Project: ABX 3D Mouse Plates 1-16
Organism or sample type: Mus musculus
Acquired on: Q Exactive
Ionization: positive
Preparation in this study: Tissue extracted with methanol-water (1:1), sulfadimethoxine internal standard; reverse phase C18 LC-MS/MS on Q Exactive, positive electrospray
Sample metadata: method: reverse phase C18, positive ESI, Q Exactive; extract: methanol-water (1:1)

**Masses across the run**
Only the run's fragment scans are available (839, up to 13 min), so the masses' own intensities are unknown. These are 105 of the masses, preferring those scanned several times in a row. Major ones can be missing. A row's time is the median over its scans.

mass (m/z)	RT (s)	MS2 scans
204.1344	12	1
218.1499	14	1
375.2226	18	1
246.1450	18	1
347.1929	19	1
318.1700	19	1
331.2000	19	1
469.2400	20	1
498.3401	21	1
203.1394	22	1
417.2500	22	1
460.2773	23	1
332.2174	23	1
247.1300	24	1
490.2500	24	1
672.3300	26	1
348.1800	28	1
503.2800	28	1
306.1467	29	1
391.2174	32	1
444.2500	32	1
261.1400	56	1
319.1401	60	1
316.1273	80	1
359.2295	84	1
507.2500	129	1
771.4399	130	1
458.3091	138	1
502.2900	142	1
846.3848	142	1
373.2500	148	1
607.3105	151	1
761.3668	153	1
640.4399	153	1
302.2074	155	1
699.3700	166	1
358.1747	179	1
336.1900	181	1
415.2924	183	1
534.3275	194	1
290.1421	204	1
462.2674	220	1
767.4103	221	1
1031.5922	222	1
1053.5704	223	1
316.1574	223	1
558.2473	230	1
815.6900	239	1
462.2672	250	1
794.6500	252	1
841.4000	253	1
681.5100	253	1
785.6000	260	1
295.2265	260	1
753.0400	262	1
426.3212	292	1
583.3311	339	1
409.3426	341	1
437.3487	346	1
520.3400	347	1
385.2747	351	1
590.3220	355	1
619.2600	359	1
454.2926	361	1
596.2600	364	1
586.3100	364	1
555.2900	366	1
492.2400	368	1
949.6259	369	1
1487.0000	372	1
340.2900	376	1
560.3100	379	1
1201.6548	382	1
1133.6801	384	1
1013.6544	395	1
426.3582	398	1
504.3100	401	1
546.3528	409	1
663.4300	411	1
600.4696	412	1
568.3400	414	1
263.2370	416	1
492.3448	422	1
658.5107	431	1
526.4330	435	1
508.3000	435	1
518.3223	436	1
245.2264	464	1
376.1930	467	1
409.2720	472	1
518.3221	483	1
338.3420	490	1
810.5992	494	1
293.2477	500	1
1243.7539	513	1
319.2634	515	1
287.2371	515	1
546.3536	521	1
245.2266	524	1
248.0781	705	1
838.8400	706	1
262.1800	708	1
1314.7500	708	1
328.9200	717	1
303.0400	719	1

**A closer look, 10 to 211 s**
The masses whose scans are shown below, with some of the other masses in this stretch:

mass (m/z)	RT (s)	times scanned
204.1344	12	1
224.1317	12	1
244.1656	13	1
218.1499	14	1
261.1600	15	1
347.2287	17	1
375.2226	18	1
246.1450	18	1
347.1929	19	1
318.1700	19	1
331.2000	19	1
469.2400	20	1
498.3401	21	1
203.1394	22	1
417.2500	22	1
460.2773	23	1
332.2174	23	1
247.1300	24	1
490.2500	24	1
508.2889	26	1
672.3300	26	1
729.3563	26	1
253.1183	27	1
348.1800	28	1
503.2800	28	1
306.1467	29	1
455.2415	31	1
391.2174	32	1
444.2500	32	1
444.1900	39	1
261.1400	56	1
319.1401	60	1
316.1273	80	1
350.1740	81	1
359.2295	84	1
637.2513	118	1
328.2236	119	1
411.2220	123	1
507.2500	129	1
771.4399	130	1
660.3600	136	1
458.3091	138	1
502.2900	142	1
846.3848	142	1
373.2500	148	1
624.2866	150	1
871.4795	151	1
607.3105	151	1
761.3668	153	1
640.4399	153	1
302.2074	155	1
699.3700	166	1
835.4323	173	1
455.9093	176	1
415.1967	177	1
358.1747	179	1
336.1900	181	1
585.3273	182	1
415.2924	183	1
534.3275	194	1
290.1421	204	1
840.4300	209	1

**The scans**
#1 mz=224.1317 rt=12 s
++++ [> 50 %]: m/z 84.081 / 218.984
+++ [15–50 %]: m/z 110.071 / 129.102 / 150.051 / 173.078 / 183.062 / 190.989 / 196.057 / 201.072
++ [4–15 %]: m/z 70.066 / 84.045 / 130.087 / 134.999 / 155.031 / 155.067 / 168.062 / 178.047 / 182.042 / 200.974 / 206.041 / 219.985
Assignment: No formula scored well. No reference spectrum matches.

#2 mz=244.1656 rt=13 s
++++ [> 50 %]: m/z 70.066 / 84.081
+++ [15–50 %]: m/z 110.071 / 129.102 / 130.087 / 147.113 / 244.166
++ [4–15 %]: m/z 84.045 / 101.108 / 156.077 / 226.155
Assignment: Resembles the [M+H]+ spectrum of Lysyl-Isoleucine (CCC(C)C(NC(=O)C(N)CCCCN)C(=O)O, m/z 260.1969); the precursor differs by -CH4. That gives C11H21N3O3 ([M+H]+). The link is tentative.

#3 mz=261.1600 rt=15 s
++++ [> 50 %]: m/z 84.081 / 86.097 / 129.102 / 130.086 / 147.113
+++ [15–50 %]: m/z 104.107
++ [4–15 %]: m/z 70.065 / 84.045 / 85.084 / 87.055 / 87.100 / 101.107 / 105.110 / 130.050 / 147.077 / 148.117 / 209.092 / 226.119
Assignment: Level 4: C12H21FN2O3 | [M+H]+.

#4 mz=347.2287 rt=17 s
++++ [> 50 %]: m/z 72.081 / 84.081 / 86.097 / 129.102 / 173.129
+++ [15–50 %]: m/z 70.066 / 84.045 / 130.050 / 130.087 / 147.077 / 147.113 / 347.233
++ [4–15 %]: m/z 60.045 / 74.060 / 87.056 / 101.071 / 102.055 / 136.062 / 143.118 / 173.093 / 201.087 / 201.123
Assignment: Ion C15H31N4O5+, likely [M+H]+ of C15H30N4O5; structure open. Confidence 0.97.

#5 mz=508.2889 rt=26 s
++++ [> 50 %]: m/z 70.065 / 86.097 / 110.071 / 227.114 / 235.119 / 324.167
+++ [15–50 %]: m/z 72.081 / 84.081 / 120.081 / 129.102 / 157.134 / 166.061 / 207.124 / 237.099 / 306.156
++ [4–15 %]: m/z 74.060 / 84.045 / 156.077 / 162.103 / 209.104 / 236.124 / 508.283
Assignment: Ion C23H38N7O6+, likely [M+H]+ of C23H37N7O6; structure open. Confidence 0.86.

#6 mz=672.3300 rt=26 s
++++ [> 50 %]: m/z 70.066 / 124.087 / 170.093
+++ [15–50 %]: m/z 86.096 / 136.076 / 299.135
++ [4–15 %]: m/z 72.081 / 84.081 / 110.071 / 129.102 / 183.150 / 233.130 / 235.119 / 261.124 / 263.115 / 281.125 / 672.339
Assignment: Low-mass fragments fit 170.093 C7H12N3O2+, 136.076 C8H10NO+, 124.087 C6H10N3+, 86.096 C5H12N+, 70.066 C4H8N+. Ranked ion formulas (unconfirmed): C26H50N5O15+ 0.08. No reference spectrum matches.

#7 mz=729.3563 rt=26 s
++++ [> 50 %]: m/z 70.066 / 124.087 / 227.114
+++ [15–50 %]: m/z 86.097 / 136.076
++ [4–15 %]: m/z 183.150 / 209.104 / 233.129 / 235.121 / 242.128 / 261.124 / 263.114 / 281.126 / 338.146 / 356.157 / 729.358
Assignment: Composition C34H49N8O10+; not identified further. Confidence 0.93. Class: Polypeptides.

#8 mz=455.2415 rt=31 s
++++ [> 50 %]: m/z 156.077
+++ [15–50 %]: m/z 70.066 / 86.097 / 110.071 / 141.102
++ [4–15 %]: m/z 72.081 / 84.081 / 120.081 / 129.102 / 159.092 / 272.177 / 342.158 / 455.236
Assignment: Ion C23H31N6O4+, likely [M+H]+ of C23H30N6O4; structure open. Confidence 0.99.
Candidates for C23H30N6O4 [M+H]+, with the chance of each:
- CCC(C)C(N)C(=O)NC(Cc1c[nH]c2ccccc12)C(=O)NC(Cc1cnc[nH]1)C(=O)O, p=0.49
- CC(C)CC(N)C(=O)NC(Cc1c[nH]c2ccccc12)C(=O)NC(Cc1cnc[nH]1)C(=O)O, p=0.10
- none of these, p=0.41

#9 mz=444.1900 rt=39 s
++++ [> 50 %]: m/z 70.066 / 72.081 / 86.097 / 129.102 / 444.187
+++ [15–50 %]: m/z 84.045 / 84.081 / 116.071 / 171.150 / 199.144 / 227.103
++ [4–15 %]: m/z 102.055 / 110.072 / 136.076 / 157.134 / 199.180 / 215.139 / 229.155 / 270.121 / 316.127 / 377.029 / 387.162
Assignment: Low-mass fragments fit 171.150 C9H19N2O+, 129.102 C6H13N2O+, 86.097 C5H12N+, 72.081 C4H10N+, 70.066 C4H8N+. Ranked ion formulas (unconfirmed): C19H31N3O7P+ 0.20; C20H31ClN3O6+ 0.09. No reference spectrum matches.

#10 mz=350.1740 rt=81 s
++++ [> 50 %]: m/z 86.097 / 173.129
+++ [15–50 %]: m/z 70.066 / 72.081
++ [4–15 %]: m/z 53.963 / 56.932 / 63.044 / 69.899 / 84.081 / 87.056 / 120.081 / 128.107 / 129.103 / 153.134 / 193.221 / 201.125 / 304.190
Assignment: Ion C14H28N3O5S+, likely [M+H]+ of C14H27N3O5S; structure open. Confidence 0.96.

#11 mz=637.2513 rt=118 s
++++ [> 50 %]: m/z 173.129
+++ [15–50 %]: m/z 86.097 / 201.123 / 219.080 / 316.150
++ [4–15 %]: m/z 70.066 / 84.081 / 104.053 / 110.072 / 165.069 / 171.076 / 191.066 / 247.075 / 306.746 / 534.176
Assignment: Ion C24H41N6O12S+, likely [M+H]+ of C24H40N6O12S; structure open. Confidence 0.93.
Candidates for C24H40N6O12S [M+H]+, with the chance of each:
- CSCCC(NC(=O)C(CC(=O)O)NC(=O)C(CC(C)C)NC(=O)C(N)CO)C(=O)NC(CC(=O)O)C(=O)NCC(=O)O (in silico), p=0.19
- none of these, p=0.81

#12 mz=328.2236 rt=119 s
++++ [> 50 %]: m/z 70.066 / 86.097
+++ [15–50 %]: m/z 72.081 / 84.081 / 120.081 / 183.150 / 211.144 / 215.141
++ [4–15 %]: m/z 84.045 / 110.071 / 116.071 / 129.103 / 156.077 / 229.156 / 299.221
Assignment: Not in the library, but it fragments like diprotin A (CCC(C)C(N)C(=O)N1CCCC1C(=O)NC(C(=O)O)C(C)CC) offset by -14.0157 = -CH2. Ion C16H30N3O4+, neutral C16H29N3O4. The link is tentative.

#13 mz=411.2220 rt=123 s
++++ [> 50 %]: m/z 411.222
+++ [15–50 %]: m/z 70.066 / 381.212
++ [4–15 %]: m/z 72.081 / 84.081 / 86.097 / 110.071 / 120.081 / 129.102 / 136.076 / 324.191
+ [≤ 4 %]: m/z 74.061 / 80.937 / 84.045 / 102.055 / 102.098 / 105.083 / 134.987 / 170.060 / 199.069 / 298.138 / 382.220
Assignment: Composition C19H31N4O6+; not identified further. Possibly formed in the source. Confidence 0.96.

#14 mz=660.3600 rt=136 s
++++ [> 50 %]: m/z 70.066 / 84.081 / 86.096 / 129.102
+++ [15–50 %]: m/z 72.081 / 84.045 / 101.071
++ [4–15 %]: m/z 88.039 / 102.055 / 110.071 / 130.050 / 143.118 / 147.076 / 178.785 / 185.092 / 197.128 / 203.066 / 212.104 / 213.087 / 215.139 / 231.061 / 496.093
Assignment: Ion C28H50N7O11+, likely [M+H]+ of C28H49N7O11; structure open. Confidence 0.90.

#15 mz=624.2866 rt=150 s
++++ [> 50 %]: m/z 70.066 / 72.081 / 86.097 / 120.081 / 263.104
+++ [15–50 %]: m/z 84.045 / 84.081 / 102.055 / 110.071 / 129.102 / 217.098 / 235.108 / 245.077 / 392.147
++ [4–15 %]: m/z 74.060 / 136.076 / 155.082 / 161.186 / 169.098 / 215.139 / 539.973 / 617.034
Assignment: Low-mass fragments fit 129.102 C6H13N2O+, 120.081 C8H10N+, 86.097 C5H12N+, 72.081 C4H10N+, 70.066 C4H8N+. No formula scored well. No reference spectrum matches.

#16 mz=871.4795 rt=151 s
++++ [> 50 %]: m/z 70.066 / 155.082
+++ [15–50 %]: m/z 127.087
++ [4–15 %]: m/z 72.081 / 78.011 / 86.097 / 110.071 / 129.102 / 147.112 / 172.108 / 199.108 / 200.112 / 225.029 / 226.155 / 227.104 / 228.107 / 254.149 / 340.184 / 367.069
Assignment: Low-mass fragments fit 155.082 C7H11N2O2+, 127.087 C6H11N2O+, 86.097 C5H12N+, 72.081 C4H10N+, 70.066 C4H8N+. No formula scored well. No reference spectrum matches.

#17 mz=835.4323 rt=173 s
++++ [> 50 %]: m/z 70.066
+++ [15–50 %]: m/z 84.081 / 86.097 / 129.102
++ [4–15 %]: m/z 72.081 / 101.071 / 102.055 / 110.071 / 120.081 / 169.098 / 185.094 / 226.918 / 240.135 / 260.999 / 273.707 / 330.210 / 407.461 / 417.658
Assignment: Ion C40H60N8NaO10+, likely [2M+Na]+ of C20H30N4O5; structure open. Another ion of the same compound would help confirm this. Confidence 0.81.

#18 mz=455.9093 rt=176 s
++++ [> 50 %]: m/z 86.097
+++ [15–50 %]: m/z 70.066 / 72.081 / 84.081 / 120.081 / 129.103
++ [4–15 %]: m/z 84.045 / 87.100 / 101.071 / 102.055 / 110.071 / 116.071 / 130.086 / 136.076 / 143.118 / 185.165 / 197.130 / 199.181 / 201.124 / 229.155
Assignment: Low-mass fragments fit 120.081 C8H10N+, 86.097 C5H12N+, 84.081 C5H10N+, 72.081 C4H10N+, 70.066 C4H8N+. No formula scored well. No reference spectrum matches.

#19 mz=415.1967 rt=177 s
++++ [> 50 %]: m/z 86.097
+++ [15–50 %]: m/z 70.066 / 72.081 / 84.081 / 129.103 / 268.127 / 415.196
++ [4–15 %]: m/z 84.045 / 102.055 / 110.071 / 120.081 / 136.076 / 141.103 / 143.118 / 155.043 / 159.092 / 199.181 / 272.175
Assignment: Ion formula probably C21H27N4O5+. Another ion of the same compound would help confirm this. Confidence 0.57.

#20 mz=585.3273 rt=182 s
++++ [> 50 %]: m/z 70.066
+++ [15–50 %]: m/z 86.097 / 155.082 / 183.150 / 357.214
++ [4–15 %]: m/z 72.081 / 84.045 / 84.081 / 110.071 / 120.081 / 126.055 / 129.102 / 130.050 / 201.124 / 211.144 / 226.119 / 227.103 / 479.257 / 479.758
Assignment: Ion C26H45N6O9+, likely [M+H]+ of C26H44N6O9; structure open. Confidence 0.86.

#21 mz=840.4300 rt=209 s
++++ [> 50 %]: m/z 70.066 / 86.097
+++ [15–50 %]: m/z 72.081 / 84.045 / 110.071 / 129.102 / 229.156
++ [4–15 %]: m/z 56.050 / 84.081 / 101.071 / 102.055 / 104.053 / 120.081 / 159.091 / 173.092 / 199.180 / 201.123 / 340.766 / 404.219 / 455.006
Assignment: Low-mass fragments fit 129.102 C6H13N2O+, 110.071 C5H8N3+, 86.097 C5H12N+, 72.081 C4H10N+, 70.066 C4H8N+. No formula scored well. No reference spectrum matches.

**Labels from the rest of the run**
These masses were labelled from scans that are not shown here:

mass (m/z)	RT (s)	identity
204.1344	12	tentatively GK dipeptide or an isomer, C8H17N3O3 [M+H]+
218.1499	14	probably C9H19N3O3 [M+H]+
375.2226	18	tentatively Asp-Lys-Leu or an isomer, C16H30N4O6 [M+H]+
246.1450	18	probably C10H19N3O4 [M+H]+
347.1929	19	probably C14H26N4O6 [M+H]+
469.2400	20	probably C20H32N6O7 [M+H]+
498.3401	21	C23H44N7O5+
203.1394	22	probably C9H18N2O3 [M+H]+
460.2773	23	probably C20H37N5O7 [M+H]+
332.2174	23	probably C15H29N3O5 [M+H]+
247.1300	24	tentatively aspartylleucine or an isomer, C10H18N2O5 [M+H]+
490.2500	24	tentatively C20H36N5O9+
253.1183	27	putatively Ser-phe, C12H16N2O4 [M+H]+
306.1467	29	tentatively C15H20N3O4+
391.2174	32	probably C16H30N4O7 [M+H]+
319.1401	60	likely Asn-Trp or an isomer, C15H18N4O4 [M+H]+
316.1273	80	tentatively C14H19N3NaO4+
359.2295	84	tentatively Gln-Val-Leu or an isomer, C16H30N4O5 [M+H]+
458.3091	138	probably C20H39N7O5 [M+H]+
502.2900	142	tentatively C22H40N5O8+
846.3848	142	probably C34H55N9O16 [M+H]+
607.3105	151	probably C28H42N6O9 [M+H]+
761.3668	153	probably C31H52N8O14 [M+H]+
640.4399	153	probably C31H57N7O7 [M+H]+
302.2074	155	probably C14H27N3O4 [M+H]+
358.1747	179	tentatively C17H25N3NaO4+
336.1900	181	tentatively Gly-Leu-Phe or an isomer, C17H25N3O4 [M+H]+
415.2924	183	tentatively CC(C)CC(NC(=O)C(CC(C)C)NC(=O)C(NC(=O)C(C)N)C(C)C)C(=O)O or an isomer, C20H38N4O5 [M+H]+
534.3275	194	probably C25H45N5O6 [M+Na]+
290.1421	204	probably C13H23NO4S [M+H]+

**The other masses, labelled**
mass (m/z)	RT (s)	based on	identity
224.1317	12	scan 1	not assigned
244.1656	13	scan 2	probably C11H21N3O3 [M+H]+
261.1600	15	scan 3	probably C12H21FN2O3 [M+H]+
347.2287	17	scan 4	probably C15H30N4O5 [M+H]+
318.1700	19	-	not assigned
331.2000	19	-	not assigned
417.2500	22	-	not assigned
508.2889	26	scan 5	probably C23H37N7O6 [M+H]+
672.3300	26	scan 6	not assigned
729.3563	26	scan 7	C34H49N8O10+
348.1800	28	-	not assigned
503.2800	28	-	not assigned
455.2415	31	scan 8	probably C23H30N6O4 [M+H]+
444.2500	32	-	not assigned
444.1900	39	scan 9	not assigned
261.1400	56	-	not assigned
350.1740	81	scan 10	probably C14H27N3O5S [M+H]+
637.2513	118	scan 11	probably C24H40N6O12S [M+H]+
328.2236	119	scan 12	C16H30N3O4+
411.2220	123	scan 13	probably C19H31N4O6+
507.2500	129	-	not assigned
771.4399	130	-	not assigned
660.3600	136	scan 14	probably C28H49N7O11 [M+H]+
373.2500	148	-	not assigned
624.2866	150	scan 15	not assigned
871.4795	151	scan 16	not assigned
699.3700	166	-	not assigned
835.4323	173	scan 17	probably C20H30N4O5 [2M+Na]+
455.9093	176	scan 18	not assigned
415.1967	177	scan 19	tentatively C21H27N4O5+
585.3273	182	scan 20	probably C26H44N6O9 [M+H]+
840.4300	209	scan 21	not assigned